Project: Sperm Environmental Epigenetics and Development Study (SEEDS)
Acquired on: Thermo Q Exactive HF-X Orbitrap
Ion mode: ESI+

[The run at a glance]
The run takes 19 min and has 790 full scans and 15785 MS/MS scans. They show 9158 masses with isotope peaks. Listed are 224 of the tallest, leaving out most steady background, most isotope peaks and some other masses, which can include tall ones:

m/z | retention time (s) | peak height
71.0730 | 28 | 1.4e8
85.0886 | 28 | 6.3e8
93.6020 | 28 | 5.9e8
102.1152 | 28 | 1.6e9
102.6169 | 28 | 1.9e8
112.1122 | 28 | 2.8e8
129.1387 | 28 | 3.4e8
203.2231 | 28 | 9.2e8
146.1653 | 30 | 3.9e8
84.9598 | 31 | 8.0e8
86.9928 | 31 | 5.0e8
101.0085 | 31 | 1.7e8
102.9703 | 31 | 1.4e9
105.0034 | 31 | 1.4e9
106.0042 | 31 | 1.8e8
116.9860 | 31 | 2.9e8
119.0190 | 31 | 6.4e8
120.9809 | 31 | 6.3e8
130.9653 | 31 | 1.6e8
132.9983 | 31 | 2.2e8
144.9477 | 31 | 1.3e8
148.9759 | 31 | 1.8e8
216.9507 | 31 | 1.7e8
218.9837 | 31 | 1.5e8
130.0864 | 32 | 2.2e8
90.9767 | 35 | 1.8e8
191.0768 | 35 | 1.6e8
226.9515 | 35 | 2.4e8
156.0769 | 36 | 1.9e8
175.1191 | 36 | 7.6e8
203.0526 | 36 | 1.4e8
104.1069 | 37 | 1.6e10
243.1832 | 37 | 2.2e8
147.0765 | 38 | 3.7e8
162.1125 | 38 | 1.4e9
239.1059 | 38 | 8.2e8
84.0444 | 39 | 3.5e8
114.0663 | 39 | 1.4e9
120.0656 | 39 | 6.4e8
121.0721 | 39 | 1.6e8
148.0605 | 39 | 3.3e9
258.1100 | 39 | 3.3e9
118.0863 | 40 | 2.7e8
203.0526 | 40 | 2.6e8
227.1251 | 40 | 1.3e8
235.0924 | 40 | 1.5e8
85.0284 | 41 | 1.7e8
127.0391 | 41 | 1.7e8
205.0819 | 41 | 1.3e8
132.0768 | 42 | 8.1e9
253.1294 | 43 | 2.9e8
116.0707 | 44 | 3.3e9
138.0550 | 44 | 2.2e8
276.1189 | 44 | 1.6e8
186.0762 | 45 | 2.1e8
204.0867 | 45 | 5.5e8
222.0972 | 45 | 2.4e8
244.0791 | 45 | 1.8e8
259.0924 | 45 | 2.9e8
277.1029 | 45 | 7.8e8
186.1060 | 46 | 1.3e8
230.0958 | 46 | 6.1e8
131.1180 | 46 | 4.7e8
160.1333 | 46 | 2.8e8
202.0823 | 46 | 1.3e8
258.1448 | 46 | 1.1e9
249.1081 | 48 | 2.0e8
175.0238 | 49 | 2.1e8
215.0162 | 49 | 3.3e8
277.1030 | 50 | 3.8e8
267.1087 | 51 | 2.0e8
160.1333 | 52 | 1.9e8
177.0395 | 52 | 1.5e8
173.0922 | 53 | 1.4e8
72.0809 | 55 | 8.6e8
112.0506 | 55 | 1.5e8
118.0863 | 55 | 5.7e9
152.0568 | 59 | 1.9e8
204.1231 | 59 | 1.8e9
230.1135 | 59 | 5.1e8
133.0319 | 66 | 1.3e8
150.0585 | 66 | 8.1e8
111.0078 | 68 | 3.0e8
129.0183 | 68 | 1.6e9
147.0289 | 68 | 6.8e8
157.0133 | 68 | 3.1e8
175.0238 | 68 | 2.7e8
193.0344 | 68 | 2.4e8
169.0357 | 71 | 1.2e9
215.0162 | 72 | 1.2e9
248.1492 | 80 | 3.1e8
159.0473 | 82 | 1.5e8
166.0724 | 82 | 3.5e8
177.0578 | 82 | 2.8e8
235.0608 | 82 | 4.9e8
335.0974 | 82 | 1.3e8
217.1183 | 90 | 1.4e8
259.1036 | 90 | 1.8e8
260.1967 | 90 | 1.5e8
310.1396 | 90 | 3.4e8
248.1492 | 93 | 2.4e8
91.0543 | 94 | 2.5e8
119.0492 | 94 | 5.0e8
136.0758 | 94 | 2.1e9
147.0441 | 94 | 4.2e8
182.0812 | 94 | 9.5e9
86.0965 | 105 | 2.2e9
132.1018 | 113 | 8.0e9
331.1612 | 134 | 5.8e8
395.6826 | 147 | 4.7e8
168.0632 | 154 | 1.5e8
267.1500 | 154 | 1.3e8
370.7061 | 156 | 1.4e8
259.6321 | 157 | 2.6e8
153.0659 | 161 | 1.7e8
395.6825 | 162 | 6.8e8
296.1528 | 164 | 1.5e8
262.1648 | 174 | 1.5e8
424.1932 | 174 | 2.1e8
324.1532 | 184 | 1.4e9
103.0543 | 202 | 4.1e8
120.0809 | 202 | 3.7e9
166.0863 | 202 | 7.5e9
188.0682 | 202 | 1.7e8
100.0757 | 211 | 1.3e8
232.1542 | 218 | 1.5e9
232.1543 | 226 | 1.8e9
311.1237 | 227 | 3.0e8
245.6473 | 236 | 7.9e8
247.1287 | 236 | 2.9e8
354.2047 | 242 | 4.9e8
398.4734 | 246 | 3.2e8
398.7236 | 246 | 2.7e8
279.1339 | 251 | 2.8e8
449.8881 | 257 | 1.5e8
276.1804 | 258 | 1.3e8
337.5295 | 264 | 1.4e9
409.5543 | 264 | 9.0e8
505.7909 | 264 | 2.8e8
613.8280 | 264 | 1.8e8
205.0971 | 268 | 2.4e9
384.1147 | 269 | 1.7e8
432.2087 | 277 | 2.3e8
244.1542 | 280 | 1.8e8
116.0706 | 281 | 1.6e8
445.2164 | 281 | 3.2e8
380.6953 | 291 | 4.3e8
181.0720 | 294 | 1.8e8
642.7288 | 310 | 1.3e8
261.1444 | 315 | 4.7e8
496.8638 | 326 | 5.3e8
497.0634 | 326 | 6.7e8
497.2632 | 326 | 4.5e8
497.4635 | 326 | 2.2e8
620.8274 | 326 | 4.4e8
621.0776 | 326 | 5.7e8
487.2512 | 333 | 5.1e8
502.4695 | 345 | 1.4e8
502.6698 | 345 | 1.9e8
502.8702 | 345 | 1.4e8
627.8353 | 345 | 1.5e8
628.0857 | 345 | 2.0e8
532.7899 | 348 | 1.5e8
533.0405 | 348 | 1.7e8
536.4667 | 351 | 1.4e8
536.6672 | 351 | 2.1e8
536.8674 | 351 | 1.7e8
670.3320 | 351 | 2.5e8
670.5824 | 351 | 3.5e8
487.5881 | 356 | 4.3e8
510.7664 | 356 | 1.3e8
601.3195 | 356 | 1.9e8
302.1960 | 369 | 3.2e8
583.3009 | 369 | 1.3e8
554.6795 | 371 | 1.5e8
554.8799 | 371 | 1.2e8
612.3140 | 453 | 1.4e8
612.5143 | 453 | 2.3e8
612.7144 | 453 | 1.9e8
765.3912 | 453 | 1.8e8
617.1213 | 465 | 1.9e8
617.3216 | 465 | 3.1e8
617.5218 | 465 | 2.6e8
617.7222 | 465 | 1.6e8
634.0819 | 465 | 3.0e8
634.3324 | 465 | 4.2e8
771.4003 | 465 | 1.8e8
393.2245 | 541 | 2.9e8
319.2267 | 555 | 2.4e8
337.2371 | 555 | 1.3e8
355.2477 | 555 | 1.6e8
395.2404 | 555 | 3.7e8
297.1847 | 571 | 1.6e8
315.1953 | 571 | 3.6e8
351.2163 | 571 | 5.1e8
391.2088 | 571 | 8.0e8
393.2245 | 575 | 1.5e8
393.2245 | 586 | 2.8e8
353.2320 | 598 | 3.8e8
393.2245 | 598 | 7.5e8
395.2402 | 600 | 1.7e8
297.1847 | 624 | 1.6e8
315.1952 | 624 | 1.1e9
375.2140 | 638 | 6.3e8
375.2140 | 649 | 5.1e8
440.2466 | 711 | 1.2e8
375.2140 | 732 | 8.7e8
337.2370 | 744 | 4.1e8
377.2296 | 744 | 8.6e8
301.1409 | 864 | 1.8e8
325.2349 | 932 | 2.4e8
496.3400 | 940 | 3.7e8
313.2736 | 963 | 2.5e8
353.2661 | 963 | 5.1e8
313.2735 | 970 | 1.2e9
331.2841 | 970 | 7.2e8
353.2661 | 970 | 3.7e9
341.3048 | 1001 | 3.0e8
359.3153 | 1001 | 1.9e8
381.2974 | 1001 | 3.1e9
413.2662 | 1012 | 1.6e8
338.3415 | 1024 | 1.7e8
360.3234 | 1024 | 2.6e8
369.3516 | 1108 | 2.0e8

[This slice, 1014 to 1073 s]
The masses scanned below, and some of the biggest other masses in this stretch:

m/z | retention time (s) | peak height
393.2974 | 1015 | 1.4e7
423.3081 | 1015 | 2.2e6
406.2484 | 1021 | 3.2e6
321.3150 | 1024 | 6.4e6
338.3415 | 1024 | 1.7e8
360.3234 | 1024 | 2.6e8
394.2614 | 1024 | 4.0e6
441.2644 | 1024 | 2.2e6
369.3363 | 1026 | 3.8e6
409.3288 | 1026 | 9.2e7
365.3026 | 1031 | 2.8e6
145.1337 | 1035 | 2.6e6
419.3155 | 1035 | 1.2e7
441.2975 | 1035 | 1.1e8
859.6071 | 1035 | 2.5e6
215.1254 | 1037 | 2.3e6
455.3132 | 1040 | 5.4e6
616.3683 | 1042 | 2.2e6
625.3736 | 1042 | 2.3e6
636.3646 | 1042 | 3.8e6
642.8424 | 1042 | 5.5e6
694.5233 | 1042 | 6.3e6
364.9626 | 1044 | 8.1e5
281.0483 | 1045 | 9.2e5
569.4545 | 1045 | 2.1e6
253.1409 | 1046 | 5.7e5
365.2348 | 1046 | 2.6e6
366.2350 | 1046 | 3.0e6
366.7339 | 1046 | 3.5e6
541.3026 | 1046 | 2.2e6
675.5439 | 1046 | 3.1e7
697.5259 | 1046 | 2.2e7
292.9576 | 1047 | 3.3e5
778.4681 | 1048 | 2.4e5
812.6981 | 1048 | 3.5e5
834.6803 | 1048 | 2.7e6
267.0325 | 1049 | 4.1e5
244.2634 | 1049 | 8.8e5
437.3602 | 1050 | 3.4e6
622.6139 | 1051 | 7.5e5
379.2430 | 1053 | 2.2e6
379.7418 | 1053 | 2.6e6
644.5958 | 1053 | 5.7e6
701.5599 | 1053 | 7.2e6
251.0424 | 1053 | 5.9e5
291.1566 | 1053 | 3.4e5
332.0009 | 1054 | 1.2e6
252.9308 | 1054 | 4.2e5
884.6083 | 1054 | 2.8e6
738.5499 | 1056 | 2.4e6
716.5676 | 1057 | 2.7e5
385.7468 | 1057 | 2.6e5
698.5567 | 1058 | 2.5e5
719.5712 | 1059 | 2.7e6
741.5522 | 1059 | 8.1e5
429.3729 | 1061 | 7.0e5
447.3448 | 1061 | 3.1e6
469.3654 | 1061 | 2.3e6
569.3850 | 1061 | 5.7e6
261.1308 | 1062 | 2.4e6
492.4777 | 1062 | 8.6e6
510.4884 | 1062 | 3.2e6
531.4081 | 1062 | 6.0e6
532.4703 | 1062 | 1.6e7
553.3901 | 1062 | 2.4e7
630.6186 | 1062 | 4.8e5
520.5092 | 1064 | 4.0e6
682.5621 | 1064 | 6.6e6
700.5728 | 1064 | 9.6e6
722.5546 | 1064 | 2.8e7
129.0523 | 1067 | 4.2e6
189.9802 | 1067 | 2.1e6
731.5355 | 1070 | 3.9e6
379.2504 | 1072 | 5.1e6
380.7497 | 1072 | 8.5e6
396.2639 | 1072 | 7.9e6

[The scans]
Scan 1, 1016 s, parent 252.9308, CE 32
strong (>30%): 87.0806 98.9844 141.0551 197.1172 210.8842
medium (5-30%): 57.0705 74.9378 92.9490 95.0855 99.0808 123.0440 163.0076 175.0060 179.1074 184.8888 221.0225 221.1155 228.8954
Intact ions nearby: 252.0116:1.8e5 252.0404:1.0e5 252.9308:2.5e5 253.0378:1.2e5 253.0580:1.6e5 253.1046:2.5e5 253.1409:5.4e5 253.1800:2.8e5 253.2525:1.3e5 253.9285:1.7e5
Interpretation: Neutral losses: C3H6 to 210.8842. No formula scored well. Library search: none. The spectrum may be mixed.

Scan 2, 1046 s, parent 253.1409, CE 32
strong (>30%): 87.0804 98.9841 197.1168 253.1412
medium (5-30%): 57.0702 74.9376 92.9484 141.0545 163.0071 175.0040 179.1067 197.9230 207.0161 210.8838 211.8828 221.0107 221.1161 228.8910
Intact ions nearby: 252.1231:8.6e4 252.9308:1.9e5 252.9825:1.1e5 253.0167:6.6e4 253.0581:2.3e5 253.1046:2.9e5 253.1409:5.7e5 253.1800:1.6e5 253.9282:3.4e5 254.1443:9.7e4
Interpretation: Ion formula probably C12H22NaO4+. The call may need more than this one scan. Estimated probability 0.72. The spectrum may be mixed.

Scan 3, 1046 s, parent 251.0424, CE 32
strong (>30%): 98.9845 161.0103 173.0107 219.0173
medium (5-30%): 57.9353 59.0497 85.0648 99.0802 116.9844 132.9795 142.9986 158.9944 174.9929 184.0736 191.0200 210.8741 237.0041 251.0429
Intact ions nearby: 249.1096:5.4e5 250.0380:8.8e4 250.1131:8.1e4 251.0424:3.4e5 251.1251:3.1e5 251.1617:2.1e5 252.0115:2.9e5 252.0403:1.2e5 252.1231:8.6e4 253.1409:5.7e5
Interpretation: Neutral losses: CH4O to 219.0173. Fragments with one fitting formula: 99.0802 C6H11O+, 85.0648 C5H9O+, 59.0497 C3H7O+. No formula scored well. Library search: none. The spectrum may be mixed.

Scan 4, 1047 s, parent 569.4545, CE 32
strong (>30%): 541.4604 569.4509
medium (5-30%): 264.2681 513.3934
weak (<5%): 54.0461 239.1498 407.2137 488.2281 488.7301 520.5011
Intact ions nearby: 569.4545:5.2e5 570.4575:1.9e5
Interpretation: Neutral losses: CO to 541.4604, C4H8 to 513.3934. No formula scored well. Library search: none.

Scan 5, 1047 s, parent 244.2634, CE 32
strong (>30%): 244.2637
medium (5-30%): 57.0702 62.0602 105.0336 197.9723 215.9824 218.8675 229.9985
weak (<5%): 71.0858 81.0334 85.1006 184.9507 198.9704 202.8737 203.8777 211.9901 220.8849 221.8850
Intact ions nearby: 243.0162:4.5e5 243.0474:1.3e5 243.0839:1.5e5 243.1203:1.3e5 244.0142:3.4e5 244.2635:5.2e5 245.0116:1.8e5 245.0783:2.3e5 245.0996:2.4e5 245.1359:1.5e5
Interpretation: Peaks explained: 85.1006 C6H13+, 71.0858 C5H11+, 62.0602 C2H8NO+, 57.0702 C4H9+. C15H34NO+; most likely C15H33NO as [M+H]+. No structure assigned. The spectrum may be mixed.

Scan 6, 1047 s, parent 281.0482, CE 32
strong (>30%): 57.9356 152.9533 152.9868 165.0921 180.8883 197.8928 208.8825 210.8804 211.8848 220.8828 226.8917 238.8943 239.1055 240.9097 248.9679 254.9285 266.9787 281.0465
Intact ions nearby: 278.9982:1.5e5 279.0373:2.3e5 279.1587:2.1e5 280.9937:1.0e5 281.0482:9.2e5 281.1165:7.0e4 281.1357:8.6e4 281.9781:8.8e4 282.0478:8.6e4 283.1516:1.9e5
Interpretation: Reads as inorganic or metal-containing ion. Estimated probability 0.80.

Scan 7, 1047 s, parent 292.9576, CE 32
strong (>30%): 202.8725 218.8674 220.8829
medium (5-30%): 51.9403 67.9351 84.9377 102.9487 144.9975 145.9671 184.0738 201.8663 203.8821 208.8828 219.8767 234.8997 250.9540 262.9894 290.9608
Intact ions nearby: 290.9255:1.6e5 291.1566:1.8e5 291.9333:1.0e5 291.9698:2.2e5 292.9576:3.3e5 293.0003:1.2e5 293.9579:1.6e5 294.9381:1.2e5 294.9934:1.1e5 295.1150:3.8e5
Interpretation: Reads as inorganic or metal-containing ion. Estimated probability 0.80.

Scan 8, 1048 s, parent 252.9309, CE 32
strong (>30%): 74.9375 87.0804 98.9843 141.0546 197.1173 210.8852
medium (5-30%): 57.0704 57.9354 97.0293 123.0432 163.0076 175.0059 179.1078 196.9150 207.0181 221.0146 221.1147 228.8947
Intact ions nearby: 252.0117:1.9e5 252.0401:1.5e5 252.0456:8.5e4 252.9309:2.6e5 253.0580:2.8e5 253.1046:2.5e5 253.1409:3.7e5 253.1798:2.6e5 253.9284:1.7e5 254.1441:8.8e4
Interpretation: Neutral losses: C3H6 to 210.8852. No formula scored well. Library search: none. The spectrum may be mixed.

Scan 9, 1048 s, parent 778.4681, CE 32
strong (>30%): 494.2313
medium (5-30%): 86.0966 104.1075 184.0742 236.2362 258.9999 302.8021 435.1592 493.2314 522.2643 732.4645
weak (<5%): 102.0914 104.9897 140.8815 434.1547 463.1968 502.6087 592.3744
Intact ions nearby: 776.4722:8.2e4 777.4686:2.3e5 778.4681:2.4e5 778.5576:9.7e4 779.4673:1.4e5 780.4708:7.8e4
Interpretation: Fragments with one fitting formula: 104.1075 C5H14NO+, 86.0966 C5H12N+. Possible markers: 104.1075 (choline). No formula scored well. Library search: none.

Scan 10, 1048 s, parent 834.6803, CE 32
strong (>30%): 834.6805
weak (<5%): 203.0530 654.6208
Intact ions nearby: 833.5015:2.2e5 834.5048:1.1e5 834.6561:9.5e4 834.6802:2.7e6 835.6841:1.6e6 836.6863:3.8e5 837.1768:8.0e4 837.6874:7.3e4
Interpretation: The ion is C48H93NNaO8+. Another ion of the same compound would help confirm this.

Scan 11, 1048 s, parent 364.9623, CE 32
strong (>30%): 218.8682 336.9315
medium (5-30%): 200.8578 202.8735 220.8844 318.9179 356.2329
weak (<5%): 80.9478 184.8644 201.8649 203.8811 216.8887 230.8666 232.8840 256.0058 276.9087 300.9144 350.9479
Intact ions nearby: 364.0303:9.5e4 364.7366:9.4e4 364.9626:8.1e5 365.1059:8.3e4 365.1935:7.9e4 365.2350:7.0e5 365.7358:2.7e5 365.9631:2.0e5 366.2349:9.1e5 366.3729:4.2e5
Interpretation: Reads as inorganic or metal-containing ion. Estimated probability 0.80. The spectrum may be mixed.

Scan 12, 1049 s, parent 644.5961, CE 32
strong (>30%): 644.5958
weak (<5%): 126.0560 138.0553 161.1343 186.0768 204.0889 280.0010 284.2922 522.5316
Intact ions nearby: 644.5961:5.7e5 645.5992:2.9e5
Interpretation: The ion is C40H79NNaO3+. Another ion of the same compound would help confirm this.

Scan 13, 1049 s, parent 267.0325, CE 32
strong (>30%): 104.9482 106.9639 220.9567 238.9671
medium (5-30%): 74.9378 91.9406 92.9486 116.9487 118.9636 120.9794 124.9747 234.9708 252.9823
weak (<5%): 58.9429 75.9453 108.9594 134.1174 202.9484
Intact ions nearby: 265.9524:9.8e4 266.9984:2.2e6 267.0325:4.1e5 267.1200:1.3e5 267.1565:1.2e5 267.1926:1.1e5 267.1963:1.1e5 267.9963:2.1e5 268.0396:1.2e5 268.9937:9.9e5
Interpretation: Reads as inorganic or metal-containing ion. Estimated probability 0.80. The spectrum may be mixed.

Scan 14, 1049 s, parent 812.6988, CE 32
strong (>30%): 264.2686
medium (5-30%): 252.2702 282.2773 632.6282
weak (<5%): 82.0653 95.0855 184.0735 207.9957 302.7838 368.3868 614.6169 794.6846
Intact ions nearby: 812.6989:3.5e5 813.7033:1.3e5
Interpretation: Fragment formulas: 794.6846 C48H92NO7+, 264.2686 C18H34N+. Lipid: HexCer 18:1;O2/24:0 (C48H93NO8, [M+H]+). Double-bond positions are not determined.

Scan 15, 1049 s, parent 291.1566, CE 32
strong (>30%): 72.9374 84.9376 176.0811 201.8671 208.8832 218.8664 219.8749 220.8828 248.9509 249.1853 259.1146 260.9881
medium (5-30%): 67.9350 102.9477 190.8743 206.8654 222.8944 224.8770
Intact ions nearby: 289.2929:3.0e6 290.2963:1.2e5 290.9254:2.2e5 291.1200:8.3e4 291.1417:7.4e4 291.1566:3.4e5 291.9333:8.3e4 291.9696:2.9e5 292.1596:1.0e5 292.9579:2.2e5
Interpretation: Reads as inorganic or metal-containing ion. Estimated probability 0.80. The spectrum may be mixed.

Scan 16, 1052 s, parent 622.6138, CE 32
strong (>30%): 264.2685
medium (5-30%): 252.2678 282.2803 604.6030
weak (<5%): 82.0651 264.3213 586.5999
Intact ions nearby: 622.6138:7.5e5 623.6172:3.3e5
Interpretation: Assigned ions: 282.2803 C18H36NO+, 264.2685 C18H34N+. [M+H]+ of Cer 18:1;O2/22:0, C40H79NO3 (rule-based lipid annotation).

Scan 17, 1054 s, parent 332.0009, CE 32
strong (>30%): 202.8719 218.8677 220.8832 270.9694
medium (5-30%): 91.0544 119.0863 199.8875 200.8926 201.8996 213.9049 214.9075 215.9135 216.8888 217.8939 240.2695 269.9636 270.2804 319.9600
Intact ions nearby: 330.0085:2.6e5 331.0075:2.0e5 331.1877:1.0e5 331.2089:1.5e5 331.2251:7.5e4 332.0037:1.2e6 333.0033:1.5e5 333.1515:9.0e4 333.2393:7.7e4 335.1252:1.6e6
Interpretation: Reads as inorganic or metal-containing ion. Estimated probability 0.80.

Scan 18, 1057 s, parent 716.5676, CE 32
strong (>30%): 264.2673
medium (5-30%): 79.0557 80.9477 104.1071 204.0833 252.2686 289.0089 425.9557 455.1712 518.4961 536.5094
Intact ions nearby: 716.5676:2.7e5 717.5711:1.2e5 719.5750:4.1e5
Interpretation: Ion formula probably C40H78NO9+. The call may need more than this one scan.

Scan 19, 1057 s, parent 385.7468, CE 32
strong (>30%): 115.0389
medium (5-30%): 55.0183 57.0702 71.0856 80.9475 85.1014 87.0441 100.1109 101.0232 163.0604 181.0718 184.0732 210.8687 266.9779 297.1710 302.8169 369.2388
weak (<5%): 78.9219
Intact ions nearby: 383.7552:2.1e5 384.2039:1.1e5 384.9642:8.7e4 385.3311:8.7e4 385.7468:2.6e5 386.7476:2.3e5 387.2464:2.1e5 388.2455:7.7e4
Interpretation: Fragments with one fitting formula: 163.0604 C6H11O5+, 115.0389 C5H7O3+, 87.0441 C4H7O2+, 85.1014 C6H13+, 57.0702 C4H9+. No formula scored well. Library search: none.

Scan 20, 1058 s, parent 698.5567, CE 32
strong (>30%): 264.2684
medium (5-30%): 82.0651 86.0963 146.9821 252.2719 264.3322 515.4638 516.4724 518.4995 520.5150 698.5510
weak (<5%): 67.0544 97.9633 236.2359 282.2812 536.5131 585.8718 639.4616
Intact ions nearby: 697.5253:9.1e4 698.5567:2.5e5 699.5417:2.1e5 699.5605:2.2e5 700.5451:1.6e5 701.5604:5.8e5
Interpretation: Fragments: 264.2684 C18H34N+, 82.0651 C5H8N+. Fragments are those of a hexosylceramide. Mass fits HexCer 18:1;O2/16:1, C40H75NO8, as [M+H]+.

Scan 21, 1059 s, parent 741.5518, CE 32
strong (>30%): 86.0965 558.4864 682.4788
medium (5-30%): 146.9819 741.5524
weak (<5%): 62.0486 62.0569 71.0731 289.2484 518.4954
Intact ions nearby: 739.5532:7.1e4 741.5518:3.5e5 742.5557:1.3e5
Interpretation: Peaks explained: 682.4788 C36H70NNaO7P+, 558.4864 C34H65NNaO3+, 86.0965 C5H12N+. C39H79N2NaO7P+; most likely C39H79N2O7P as [M+Na]+. No structure assigned. Estimated probability 0.96. Class: Sphingolipids.

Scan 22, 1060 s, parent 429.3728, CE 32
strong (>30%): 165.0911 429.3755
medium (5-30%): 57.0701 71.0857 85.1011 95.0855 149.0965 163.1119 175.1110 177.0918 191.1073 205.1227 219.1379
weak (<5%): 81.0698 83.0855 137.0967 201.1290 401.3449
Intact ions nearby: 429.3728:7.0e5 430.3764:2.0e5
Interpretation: Assigned ions: 205.1227 C13H17O2+, 191.1073 C12H15O2+, 165.0911 C10H13O2+, 163.1119 C11H15O+. The ion is C29H49O2+. Estimated probability 0.99. Class: Prenol lipids.

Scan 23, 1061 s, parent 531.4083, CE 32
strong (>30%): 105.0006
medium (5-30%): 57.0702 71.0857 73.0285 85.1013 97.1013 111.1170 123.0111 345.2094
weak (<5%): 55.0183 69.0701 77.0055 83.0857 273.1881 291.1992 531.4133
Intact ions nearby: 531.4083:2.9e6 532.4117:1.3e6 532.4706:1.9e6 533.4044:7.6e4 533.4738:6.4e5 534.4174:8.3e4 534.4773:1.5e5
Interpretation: Fragments: 105.0006 C3H5O2S+, 85.1013 C6H13+, 73.0285 C3H5O2+, 71.0857 C5H11+. C30H58O5S, [M+H]+: CCCCCCCCCCCCOC(=O)CCSCCC(=O)OCCCCCCC(O)CCCCC or an isomer (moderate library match). Branching and double-bond position are not determined by this spectrum. Class: Carboxylic acids and derivatives.

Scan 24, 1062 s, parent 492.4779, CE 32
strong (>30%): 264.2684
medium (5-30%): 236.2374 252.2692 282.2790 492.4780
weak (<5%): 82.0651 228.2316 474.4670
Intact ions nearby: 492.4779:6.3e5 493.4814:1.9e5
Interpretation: Fragment formulas: 282.2790 C18H36NO+, 264.2684 C18H34N+, 252.2692 C17H34N+. Level 3: Cer 18:1;O2/14:0 | C32H63NO3 | [M+H-H2O]+.

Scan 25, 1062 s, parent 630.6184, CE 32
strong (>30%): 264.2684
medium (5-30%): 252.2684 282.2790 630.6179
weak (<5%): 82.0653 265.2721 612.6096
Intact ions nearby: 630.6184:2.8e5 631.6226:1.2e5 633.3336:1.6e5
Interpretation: Assigned ions: 282.2790 C18H36NO+, 264.2684 C18H34N+, 252.2684 C17H34N+. The fragments point to ceramide: Cer 18:1;O2/24:1, C42H81NO3, [M+H-H2O]+.

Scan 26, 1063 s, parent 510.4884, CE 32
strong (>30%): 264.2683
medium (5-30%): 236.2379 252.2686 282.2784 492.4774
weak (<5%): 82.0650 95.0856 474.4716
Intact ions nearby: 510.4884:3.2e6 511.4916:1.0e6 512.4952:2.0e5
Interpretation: Comes out with scan 24, and together they fit one molecule, C32H63NO3, as [M+H-H2O]+ there and [M+H]+ here. ceramide; Cer 18:1;O2/14:0; C32H63NO3; [M+H]+.

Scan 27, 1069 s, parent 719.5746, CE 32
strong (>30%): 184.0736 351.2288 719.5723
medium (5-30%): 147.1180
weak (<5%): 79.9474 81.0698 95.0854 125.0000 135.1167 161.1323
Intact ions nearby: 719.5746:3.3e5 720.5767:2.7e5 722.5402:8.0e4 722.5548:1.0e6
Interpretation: Appears at about the same time as scan 21, and the two masses fit one molecule, C39H79N2O7P, as [M+Na]+ there and [M+H]+ here. Without that clue: Fragments with one fitting formula: 161.1323 C12H17+, 135.1167 C10H15+, 95.0854 C7H11+, 81.0698 C6H9+. No formula scored well. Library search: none.

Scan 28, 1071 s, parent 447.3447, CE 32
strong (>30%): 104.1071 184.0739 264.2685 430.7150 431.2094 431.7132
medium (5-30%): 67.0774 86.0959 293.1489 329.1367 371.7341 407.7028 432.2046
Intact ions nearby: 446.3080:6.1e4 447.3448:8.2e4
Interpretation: Fragments with one fitting formula: 104.1071 C5H14NO+, 86.0959 C5H12N+. Possible markers: 104.1071 (choline). No formula scored well. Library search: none.

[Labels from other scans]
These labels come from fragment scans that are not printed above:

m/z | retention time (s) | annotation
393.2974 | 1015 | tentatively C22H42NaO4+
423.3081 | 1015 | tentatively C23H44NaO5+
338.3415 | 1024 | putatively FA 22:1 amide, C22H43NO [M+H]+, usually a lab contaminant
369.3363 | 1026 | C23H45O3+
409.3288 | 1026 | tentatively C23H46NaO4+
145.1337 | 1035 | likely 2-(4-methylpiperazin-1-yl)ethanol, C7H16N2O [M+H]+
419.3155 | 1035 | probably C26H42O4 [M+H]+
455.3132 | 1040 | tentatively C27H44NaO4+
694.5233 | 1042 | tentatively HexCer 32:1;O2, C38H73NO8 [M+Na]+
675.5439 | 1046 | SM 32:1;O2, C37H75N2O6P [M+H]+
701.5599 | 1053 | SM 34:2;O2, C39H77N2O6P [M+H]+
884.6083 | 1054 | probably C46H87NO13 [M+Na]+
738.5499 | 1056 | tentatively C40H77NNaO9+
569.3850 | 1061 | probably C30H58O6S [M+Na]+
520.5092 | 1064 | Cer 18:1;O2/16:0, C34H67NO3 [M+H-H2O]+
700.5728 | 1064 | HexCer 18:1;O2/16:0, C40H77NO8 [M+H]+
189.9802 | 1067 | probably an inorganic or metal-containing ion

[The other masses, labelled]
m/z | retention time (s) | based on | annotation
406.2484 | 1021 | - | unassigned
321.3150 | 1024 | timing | probably [M+H-NH3]+ of the molecule that gives 338.3415 (putatively FA 22:1 amide), usually a lab contaminant
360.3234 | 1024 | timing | probably [M+Na]+ of the molecule that gives 338.3415 (putatively FA 22:1 amide), usually a lab contaminant
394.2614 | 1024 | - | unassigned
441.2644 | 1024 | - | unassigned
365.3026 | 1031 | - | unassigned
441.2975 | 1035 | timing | probably [M+Na]+ of the molecule that gives 419.3155 (C26H42O4)
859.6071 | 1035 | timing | probably [2M+Na]+ of the molecule that gives 419.3155 (C26H42O4)
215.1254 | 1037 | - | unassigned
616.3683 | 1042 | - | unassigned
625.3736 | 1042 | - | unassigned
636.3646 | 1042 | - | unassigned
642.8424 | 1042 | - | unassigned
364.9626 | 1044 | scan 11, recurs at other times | probably an inorganic or metal-containing ion (perhaps background, or a peak's tail)
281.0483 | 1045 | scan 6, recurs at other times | probably an inorganic or metal-containing ion (perhaps background, or a peak's tail)
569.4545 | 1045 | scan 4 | unassigned
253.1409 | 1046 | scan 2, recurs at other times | tentatively C12H22NaO4+ (the spectrum may be mixed) (perhaps background, or a peak's tail)
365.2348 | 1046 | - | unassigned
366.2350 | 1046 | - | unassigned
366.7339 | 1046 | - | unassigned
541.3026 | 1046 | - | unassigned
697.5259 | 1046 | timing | probably [M+Na]+ of the molecule that gives 675.5439 (SM 32:1;O2)
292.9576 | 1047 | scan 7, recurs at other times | probably an inorganic or metal-containing ion (perhaps background, or a peak's tail)
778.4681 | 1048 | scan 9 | unassigned
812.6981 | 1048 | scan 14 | HexCer 18:1;O2/24:0, C48H93NO8 [M+H]+
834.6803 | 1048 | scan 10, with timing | probably [M+Na]+ of the molecule that gives 812.6981 (HexCer 18:1;O2/24:0)
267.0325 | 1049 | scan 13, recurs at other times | probably an inorganic or metal-containing ion (perhaps background, or a peak's tail)
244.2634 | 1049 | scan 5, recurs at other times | probably C15H33NO [M+H]+ (the spectrum may be mixed) (perhaps background, or a peak's tail)
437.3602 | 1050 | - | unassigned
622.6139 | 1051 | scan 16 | Cer 18:1;O2/22:0, C40H79NO3 [M+H]+
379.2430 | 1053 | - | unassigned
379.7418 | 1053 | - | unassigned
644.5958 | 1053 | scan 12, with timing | probably [M+Na]+ of the molecule that gives 622.6139 (Cer 18:1;O2/22:0)
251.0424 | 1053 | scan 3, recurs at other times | unassigned (perhaps background, or a peak's tail)
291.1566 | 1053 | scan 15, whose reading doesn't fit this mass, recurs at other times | unassigned (perhaps background, or a peak's tail)
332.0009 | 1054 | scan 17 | probably an inorganic or metal-containing ion
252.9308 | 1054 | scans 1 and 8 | unassigned
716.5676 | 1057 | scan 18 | tentatively C40H78NO9+
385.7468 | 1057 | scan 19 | unassigned
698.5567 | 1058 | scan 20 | HexCer 18:1;O2/16:1, C40H75NO8 [M+H]+
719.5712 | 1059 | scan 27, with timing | probably [M+H]+ of the molecule that gives 741.5522 (C39H79N2O7P)
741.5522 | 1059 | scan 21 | probably C39H79N2O7P [M+Na]+
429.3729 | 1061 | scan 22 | C29H49O2+
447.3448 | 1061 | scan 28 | unassigned
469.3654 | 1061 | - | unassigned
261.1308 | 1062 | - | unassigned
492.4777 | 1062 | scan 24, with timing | probably [M+H-H2O]+ of the molecule that gives 510.4884 (Cer 18:1;O2/14:0)
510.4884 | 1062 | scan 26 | Cer 18:1;O2/14:0, C32H63NO3 [M+H]+
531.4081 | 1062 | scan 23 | tentatively CCCCCCCCCCCCOC(=O)CCSCCC(=O)OCCCCCCC(O)CCCCC or an isomer, C30H58O5S [M+H]+, usually a lab contaminant
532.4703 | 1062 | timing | probably [M+Na]+ of the molecule that gives 510.4884 (Cer 18:1;O2/14:0)
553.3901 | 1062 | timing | probably [M+Na]+ of the molecule that gives 531.4081 (tentatively CCCCCCCCCCCCOC(=O)CCSCCC(=O)OCCCCCCC(O)CCCCC or an isomer), usually a lab contaminant
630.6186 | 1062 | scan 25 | Cer 18:1;O2/24:1, C42H81NO3 [M+H-H2O]+
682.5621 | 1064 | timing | probably [M+H-H2O]+ of the molecule that gives 700.5728 (HexCer 18:1;O2/16:0)
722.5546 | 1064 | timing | probably [M+Na]+ of the molecule that gives 700.5728 (HexCer 18:1;O2/16:0)
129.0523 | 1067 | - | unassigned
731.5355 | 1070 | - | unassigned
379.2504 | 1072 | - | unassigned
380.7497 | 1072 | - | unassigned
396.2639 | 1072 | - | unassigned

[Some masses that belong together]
- At 1024 s, 3 masses probably come from one molecule, putatively FA 22:1 amide (C22H43NO), usually a lab contaminant: 338.3415 [M+H]+, 360.3234 [M+Na]+ and 321.3150 [M+H-NH3]+.
- At 1035 s, 3 masses probably come from one molecule, C26H42O4: 419.3155 [M+H]+, 441.2975 [M+Na]+ and 859.6071 [2M+Na]+.
- At 1046 s, 2 masses probably come from one molecule, SM 32:1;O2 (C37H75N2O6P): 675.5439 [M+H]+ and 697.5259 [M+Na]+.
- At 1048 s, 2 masses probably come from one molecule, HexCer 18:1;O2/24:0 (C48H93NO8): 812.6981 [M+H]+ and 834.6803 [M+Na]+.
- At 1051 s, 2 masses probably come from one molecule, Cer 18:1;O2/22:0 (C40H79NO3): 622.6139 [M+H]+ and 644.5958 [M+Na]+.
- At 1059 s, 2 masses probably come from one molecule, C39H79N2O7P: 741.5522 [M+Na]+ and 719.5712 [M+H]+.
- At 1062 s, 3 masses probably come from one molecule, Cer 18:1;O2/14:0 (C32H63NO3): 510.4884 [M+H]+, 532.4703 [M+Na]+ and 492.4777 [M+H-H2O]+.
- At 1062 s, 2 masses probably come from one molecule, tentatively CCCCCCCCCCCCOC(=O)CCSCCC(=O)OCCCCCCC(O)CCCCC or an isomer (C30H58O5S), usually a lab contaminant: 531.4081 [M+H]+ and 553.3901 [M+Na]+.
- At 1064 s, 3 masses probably come from one molecule, HexCer 18:1;O2/16:0 (C40H77NO8): 700.5728 [M+H]+, 722.5546 [M+Na]+ and 682.5621 [M+H-H2O]+.